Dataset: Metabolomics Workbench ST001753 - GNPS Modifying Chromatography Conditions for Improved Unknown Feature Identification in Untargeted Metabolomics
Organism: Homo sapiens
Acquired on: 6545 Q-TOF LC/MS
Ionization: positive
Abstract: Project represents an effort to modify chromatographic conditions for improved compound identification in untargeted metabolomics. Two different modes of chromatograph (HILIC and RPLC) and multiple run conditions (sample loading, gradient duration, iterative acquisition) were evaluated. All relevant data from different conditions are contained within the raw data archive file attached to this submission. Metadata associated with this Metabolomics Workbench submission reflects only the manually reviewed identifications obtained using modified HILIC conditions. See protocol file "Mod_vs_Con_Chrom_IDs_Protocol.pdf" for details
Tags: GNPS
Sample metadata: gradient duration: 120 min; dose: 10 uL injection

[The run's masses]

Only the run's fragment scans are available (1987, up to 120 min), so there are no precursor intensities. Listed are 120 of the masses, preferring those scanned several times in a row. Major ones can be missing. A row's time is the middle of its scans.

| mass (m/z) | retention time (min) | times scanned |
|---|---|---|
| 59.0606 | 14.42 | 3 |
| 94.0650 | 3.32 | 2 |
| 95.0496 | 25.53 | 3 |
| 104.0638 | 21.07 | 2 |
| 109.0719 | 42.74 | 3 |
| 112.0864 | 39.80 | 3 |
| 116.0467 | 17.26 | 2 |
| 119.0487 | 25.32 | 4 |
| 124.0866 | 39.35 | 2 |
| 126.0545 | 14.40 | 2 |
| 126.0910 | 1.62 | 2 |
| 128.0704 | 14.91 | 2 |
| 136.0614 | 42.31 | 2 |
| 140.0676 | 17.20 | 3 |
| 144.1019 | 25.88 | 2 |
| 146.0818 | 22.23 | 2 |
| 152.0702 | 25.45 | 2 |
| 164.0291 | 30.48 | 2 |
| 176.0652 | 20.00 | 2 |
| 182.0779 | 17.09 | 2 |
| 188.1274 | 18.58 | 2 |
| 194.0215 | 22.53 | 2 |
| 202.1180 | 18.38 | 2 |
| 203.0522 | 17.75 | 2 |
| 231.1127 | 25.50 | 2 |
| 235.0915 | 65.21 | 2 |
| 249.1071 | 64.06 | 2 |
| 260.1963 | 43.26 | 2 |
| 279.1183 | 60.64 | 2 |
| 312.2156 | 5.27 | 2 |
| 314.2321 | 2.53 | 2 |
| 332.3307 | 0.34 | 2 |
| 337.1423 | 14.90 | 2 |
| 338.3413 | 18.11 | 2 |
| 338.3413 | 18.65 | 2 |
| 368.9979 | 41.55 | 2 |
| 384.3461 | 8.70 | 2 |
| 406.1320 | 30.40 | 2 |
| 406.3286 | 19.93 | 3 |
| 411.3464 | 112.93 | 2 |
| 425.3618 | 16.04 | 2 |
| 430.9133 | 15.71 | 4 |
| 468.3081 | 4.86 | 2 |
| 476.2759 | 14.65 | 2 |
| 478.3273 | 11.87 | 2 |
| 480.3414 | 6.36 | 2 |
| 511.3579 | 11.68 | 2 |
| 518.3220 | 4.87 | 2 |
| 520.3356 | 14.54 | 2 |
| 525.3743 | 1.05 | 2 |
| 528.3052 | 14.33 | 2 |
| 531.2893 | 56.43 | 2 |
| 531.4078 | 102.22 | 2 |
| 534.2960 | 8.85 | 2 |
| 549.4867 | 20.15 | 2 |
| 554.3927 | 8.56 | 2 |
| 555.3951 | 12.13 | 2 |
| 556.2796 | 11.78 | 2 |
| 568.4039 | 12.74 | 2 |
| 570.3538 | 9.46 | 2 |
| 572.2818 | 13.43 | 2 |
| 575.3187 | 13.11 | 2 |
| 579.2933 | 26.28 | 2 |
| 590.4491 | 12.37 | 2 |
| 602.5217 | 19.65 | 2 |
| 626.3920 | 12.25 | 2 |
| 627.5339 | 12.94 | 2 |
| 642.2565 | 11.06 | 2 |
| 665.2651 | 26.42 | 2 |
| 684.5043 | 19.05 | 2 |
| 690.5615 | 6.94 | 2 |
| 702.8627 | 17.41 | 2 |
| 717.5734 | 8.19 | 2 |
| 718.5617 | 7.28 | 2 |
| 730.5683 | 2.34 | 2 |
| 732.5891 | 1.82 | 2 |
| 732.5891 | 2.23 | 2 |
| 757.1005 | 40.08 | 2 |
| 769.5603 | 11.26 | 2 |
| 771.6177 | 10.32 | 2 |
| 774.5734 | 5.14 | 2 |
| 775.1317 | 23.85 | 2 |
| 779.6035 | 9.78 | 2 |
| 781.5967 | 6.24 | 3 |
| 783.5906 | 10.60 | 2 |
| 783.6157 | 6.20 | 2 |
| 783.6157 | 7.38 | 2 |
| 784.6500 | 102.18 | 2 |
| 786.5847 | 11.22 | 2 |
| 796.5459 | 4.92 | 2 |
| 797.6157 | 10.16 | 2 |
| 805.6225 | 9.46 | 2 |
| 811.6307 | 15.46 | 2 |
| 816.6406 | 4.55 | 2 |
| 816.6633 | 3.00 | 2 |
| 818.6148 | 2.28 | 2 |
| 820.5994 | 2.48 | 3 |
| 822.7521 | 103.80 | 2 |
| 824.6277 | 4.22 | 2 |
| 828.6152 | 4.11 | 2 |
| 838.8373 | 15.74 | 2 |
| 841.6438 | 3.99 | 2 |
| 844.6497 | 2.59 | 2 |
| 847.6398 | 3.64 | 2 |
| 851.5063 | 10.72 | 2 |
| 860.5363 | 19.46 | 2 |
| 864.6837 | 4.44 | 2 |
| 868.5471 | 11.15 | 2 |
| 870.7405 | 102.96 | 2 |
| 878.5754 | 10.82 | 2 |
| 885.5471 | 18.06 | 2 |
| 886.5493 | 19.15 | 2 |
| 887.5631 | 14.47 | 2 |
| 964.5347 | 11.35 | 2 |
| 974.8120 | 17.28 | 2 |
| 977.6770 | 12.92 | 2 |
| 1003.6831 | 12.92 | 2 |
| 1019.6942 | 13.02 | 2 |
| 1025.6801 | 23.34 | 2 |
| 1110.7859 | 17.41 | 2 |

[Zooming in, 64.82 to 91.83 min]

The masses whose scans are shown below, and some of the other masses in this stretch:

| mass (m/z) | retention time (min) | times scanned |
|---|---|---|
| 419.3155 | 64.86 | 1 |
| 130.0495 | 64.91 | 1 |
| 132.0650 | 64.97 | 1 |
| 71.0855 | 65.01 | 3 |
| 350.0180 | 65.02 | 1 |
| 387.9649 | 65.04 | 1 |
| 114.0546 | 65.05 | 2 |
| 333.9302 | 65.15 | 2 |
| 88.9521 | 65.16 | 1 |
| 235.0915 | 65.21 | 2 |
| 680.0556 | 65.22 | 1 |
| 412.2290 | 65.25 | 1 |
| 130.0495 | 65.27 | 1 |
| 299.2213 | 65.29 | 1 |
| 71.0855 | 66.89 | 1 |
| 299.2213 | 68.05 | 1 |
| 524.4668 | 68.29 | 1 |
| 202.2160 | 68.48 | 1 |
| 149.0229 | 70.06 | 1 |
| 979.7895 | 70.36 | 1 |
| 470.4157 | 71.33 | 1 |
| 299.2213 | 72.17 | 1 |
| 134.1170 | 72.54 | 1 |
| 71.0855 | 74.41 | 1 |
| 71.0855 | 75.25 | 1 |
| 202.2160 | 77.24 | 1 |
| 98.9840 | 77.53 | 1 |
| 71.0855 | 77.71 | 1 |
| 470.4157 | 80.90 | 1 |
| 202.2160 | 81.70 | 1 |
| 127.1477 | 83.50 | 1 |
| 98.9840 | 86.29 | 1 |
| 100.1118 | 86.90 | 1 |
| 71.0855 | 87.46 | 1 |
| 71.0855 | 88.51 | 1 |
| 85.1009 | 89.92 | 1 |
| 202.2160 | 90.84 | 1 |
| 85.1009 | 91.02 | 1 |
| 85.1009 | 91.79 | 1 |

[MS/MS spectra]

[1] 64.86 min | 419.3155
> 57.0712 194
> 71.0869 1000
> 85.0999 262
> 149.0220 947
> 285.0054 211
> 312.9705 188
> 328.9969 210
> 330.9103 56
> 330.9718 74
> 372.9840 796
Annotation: Ion formula probably C26H43O4+. The call may need more than this one scan.

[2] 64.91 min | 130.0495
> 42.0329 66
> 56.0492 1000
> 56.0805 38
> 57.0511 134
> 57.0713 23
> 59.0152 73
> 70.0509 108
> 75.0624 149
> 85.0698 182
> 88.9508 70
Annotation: Composition C5H8NO3+; not identified further. Estimated probability 0.97.
Peak formulas, by exact mass: 56.0492 C3H6N+ (C2H2O3 lost) | 42.0329 C2H4N+ (C3H4O3 lost)

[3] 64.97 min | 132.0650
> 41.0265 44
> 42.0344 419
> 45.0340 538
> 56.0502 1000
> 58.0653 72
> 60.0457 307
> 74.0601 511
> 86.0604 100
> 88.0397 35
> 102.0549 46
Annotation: Likely formula C5H9NO3 ([M+H]+, ion C5H10NO3+). Estimated probability 0.91.
Peak formulas, by exact mass: 102.0549 C4H8NO2+ (CH2O lost) | 86.0604 C4H8NO+ (CH2O2 lost) | 74.0601 C3H8NO+ (C2H2O2 lost) | 58.0653 C3H8N+ (C2H2O3 lost) | 56.0502 C3H6N+ (C2H4O3 lost) | 45.0340 C2H5O+ (C3H5NO2 lost) | 42.0344 C2H4N+ (C3H6O3 lost)
Possible structures for C5H9NO3 [M+H]+ (probability): 3-(2-hydroxyethyl)-1,3-oxazolidin-5-one, O=C1CN(CCO)CO1, p=0.06 | 2-(1,3-oxazolidin-3-yl)acetic acid, O=C(O)CN1CCOC1, p=0.06 | not listed, p=0.88

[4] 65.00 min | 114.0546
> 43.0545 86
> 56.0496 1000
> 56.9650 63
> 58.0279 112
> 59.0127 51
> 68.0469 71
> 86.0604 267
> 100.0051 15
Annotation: Likely formula C5H7NO2 ([M+H]+, ion C5H8NO2+). Estimated probability 0.85.
Peak formulas, by exact mass: 86.0604 C4H8NO+ (CO lost) | 59.0127 C2H3O2+ (C3H5N lost) | 58.0279 C2H4NO+ (C3H4O lost) | 56.0496 C3H6N+ (C2H2O2 lost) | 43.0545 C3H7+ (C2HNO2 lost)
Possible structures for C5H7NO2 [M+H]+ (probability): N-Methylsuccinimide, CN1C(=O)CCC1=O, p=0.18 | 2-ethylidene-1,3-oxazolidin-4-one, CC=C1NC(=O)CO1, p=0.03 | not listed, p=0.79

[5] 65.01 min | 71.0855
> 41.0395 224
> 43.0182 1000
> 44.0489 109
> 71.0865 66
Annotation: Ion formula probably C5H11+. This scan alone may not settle the call. Much of the strong signal is not assigned to this ion.

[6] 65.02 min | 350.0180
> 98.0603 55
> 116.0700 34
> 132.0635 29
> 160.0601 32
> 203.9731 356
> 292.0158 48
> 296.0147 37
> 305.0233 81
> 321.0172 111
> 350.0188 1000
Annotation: Ion C8H11ClF2N3O8+; neutral C8H10ClF2N3O8, RDBE 4; structure open.
Peak formulas, by exact mass: 350.0188 precursor | 160.0601 C6H10NO4+ | 116.0700 C5H10NO2+ | 98.0603 C5H8NO+

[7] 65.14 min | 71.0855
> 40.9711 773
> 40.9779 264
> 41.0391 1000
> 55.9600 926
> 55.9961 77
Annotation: Composition C5H11+; not identified further.

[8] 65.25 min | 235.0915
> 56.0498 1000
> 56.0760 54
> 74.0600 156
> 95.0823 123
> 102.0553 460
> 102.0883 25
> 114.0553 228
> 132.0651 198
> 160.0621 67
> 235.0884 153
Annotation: [M+H]+ of C8H14N2O6; best candidate, uncertain: Ethylenediaminetriacetic acid, O=C(O)CNCCN(CC(=O)O)CC(=O)O. Estimated probability 0.64. Class: Carboxylic acids and derivatives.
Peak formulas, by exact mass: 132.0651 C5H10NO3+ | 114.0553 C5H8NO2+ | 102.0553 C4H8NO2+ | 74.0600 C3H8NO+ | 56.0498 C3H6N+
Possible structures for C8H14N2O6 [M+H]+ (probability): Ethylenediaminetriacetic acid, O=C(O)CNCCN(CC(=O)O)CC(=O)O, p=0.64 | not listed, p=0.36

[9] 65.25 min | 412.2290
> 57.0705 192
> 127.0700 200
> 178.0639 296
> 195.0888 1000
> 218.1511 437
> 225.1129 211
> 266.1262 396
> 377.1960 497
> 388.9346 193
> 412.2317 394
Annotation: Likely formula C17H29N7O5 ([M+H]+, ion C17H30N7O5+). Estimated probability 0.82.
Peak formulas, by exact mass: 412.2317 precursor | 178.0639 C13H8N+ | 57.0705 C4H9+
Possible structures for C17H29N7O5 [M+H]+ (probability): CC(NC(=O)C(Cc1cnc[nH]1)NC(=O)CN)C(=O)NC(CCCCN)C(=O)O (in silico), p=0.05 | COC(=O)C(CCCCN)NC(=O)CNC(=O)C(Cc1cnc[nH]1)NC(=O)CN (in silico), p=0.05 | CC(NC(=O)C(CCCCN)NC(=O)CNC(=O)C(N)Cc1cnc[nH]1)C(=O)O (in silico), p=0.04 | not listed, p=0.86

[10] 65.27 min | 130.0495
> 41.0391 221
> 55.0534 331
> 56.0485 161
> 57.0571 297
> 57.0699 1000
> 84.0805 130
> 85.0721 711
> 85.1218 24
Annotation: Ion formula probably C5H8NO3+.

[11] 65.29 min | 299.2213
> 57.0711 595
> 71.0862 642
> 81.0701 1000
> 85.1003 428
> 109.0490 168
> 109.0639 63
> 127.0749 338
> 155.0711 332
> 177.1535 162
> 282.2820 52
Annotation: Likely formula C17H30O4 ([M+H]+, ion C17H31O4+). Estimated probability 0.97.
Peak formulas, by exact mass: 155.0711 C8H11O3+ | 127.0749 C7H11O2+ | 109.0639 C7H9O+ | 109.0490 C3H9O4+ | 85.1003 C6H13+ | 81.0701 C6H9+ | 71.0862 C5H11+
Possible structures for C17H30O4 [M+H]+ (probability): 2-(7-methyloctoxycarbonyl)cyclohexane-1-carboxylic acid, CC(C)CCCCCCOC(=O)C1CCCCC1C(=O)O (in silico), p=0.07 | Mono-isononyl-cyclohexane-1,2-dicarboxylate, CCCCC(C)CCCOC(=O)C1CCCCC1C(=O)O, p=0.05 | not listed, p=0.88

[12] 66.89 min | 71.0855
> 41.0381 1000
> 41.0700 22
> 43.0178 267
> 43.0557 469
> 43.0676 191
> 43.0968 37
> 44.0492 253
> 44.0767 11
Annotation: Composition C5H11+; not identified further. May be an in-source fragment.

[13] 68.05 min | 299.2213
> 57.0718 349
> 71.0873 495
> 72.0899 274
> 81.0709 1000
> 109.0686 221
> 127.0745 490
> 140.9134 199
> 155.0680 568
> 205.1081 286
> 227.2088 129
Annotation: Ion formula probably C17H31O4+. This ion alone may not settle the call. Much of the strong signal is not assigned to this ion.

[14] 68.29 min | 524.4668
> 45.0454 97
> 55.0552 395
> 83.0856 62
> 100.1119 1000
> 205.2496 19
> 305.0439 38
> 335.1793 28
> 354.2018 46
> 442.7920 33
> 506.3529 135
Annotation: Ion formula probably C32H62NO4+. Estimated probability 0.57.
Peak formulas, by exact mass: 100.1119 C6H14N+ | 83.0856 C6H11+ | 55.0552 C4H7+

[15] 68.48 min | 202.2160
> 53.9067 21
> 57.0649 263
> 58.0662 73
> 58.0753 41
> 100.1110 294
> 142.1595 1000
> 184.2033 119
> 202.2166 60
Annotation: Likely formula C12H27NO ([M+H]+, ion C12H28NO+). Estimated probability 0.99. Class: Organonitrogen compounds.
Peak formulas, by exact mass: 202.2166 precursor | 142.1595 C9H20N+ (C3H8O lost) | 100.1110 C6H14N+
Possible structures for C12H27NO [M+H]+ (probability): 4-(dibutylamino)butan-2-ol, CCCCN(CCCC)CCC(C)O (in silico), p=0.14 | not listed, p=0.86

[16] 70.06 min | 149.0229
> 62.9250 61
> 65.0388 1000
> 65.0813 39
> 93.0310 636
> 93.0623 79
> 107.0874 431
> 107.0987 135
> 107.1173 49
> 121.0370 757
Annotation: Composition C8H5O3+; not identified further. Much of the strong signal is not assigned to this ion.

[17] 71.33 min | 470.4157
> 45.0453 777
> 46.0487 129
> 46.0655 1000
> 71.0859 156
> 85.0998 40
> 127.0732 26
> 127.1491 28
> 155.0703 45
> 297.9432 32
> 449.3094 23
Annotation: By mass alone: 71.0859 C5H11+, 46.0655 C2H8N+.

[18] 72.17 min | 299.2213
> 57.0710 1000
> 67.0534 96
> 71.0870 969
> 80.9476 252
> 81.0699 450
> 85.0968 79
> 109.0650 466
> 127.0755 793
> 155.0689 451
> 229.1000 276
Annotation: Ion formula probably C17H31O4+. The call may need more than this one scan.

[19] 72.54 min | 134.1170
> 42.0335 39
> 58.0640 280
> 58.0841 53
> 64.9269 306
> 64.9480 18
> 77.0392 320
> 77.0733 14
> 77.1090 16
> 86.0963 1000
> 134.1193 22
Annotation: Likely formula C6H15NO2 ([M+H]+, ion C6H16NO2+). Estimated probability 0.88.
Peak formulas, by exact mass: 86.0963 C5H12N+ (CH4O2 lost) | 58.0640 C3H8N+ (C3H8O2 lost)

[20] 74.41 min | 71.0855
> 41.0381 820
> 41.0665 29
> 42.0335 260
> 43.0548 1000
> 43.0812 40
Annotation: Composition C5H11+; not identified further. Estimated probability 0.99.
Peak formulas, by exact mass: 43.0548 C3H7+ (C2H4 lost) | 41.0381 C3H5+ (C2H6 lost)

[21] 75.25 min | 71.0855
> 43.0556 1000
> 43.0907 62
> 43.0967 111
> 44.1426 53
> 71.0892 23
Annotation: Composition C5H11+; not identified further. This scan alone may not settle the call.

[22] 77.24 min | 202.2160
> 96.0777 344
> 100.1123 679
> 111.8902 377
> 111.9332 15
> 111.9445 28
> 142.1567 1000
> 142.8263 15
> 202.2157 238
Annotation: Likely formula C12H27NO ([M+H]+, ion C12H28NO+). Much of the strong signal is not assigned to this ion.

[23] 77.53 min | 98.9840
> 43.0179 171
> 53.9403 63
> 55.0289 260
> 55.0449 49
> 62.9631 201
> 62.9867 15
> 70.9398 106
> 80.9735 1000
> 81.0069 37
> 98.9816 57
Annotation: Reads as inorganic or metal-containing ion. Estimated probability 0.80.

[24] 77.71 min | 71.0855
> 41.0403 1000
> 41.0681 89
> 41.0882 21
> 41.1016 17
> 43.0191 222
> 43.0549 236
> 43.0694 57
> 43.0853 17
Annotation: Composition C5H11+; not identified further. May be an in-source fragment. Much of the strong signal is not assigned to this ion.

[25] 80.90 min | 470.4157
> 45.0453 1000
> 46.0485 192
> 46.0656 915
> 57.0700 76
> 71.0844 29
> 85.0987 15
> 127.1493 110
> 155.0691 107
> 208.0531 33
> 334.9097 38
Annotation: By mass alone: 57.0700 C4H9+, 46.0656 C2H8N+.

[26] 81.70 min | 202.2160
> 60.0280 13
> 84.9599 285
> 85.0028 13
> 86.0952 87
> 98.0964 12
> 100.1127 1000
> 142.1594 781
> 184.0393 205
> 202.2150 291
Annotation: Likely formula C12H27NO ([M+H]+, ion C12H28NO+). Estimated probability 0.83.
Peak formulas, by exact mass: 202.2150 precursor | 142.1594 C9H20N+ (C3H8O lost) | 100.1127 C6H14N+

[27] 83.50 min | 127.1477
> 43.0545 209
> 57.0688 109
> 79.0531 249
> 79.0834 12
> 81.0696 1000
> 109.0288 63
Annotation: Composition C9H19+; not identified further. Much of the strong signal is not assigned to this ion.

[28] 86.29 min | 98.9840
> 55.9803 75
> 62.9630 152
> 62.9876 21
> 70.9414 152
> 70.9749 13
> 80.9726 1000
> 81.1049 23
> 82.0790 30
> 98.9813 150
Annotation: Reads as inorganic or metal-containing ion. Estimated probability 0.80.

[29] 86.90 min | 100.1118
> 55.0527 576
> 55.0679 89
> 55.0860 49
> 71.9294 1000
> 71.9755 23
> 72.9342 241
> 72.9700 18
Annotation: Composition C6H14N+; not identified further. Much of the strong signal is not assigned to this ion.

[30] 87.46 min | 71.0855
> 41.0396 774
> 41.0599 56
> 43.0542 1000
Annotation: Composition C5H11+; not identified further. This scan alone may not settle the call. Estimated probability 0.96.
Peak formulas, by exact mass: 43.0542 C3H7+ (C2H4 lost) | 41.0396 C3H5+ (C2H6 lost)

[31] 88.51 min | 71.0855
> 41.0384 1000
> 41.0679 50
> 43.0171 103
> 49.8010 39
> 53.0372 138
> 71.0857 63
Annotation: Composition C5H11+; not identified further. Estimated probability 0.96.
Peak formulas, by exact mass: 71.0857 precursor | 41.0384 C3H5+ (C2H6 lost)

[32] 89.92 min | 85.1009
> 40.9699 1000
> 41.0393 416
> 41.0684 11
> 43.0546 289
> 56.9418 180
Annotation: Composition C6H13+; not identified further. Much of the strong signal is not assigned to this ion.

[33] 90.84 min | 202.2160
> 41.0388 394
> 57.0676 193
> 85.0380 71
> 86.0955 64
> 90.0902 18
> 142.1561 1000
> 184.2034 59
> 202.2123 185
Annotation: By mass alone: 86.0955 C5H12N+.

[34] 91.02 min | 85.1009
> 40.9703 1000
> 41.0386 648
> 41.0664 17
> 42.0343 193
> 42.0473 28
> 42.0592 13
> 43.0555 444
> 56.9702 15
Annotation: Composition C6H13+; not identified further. This scan alone may not settle the call. Much of the strong signal is not assigned to this ion.

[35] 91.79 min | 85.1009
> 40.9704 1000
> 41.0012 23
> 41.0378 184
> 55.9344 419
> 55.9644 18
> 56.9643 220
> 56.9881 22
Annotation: Composition C6H13+; not identified further. Much of the strong signal is not assigned to this ion.

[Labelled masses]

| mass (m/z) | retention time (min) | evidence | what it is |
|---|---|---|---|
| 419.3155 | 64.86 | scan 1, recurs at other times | tentatively C26H43O4+ (perhaps background, or a peak's tail) |
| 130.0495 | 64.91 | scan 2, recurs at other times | C5H8NO3+ (perhaps background, or a peak's tail) |
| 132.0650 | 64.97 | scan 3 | probably C5H9NO3 [M+H]+ |
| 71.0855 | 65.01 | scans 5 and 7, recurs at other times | tentatively C5H11+ (the spectrum may be mixed) (perhaps background, or a peak's tail) |
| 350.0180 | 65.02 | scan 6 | C8H11ClF2N3O8+ |
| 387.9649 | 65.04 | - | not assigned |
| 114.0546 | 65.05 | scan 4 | probably C5H7NO2 [M+H]+ |
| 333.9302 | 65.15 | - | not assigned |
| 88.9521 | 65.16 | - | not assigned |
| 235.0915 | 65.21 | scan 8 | tentatively Ethylenediaminetriacetic acid, C8H14N2O6 [M+H]+ |
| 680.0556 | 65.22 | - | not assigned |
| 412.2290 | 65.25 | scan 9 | probably C17H29N7O5 [M+H]+ |
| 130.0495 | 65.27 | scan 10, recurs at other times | tentatively C5H8NO3+ (perhaps background, or a peak's tail) |
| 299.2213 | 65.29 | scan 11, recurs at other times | probably C17H30O4 [M+H]+ (perhaps background, or a peak's tail) |
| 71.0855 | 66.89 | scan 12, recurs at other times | probably C5H11+ (perhaps background, or a peak's tail) |
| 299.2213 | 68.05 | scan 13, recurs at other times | tentatively C17H31O4+ (the spectrum may be mixed) (perhaps background, or a peak's tail) |
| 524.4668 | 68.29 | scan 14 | tentatively C32H62NO4+ |
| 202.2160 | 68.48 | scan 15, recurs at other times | probably C12H27NO [M+H]+ (perhaps background, or a peak's tail) |
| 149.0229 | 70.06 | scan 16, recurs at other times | probably C8H5O3+ (the spectrum may be mixed) (perhaps background, or a peak's tail) |
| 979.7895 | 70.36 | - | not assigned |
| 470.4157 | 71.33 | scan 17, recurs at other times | not assigned (perhaps background, or a peak's tail) |
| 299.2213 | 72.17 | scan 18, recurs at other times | tentatively C17H31O4+ (perhaps background, or a peak's tail) |
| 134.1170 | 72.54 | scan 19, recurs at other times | probably C6H15NO2 [M+H]+ (perhaps background, or a peak's tail) |
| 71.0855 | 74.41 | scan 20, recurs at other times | C5H11+ (perhaps background, or a peak's tail) |
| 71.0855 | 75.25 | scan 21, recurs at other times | probably C5H11+ (perhaps background, or a peak's tail) |
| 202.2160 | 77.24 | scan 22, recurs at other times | probably C12H27NO [M+H]+ (the spectrum may be mixed) (perhaps background, or a peak's tail) |
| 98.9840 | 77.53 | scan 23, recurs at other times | probably an inorganic or metal-containing ion (perhaps background, or a peak's tail) |
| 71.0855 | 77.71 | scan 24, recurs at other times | probably C5H11+ (the spectrum may be mixed) (perhaps background, or a peak's tail) |
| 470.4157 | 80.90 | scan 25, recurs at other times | not assigned (perhaps background, or a peak's tail) |
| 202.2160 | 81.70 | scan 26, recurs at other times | probably C12H27NO [M+H]+ (perhaps background, or a peak's tail) |
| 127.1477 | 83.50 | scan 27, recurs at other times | probably C9H19+ (the spectrum may be mixed) (perhaps background, or a peak's tail) |
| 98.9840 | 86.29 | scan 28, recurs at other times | probably an inorganic or metal-containing ion (perhaps background, or a peak's tail) |
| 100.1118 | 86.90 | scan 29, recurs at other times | probably C6H14N+ (the spectrum may be mixed) (perhaps background, or a peak's tail) |
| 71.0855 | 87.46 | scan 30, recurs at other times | probably C5H11+ (perhaps background, or a peak's tail) |
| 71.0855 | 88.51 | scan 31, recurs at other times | C5H11+ (perhaps background, or a peak's tail) |
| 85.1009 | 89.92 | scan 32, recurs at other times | probably C6H13+ (the spectrum may be mixed) (perhaps background, or a peak's tail) |
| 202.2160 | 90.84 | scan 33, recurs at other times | not assigned (perhaps background, or a peak's tail) |
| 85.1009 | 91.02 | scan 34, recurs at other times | probably C6H13+ (the spectrum may be mixed) (perhaps background, or a peak's tail) |
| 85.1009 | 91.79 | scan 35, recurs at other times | probably C6H13+ (the spectrum may be mixed) (perhaps background, or a peak's tail) |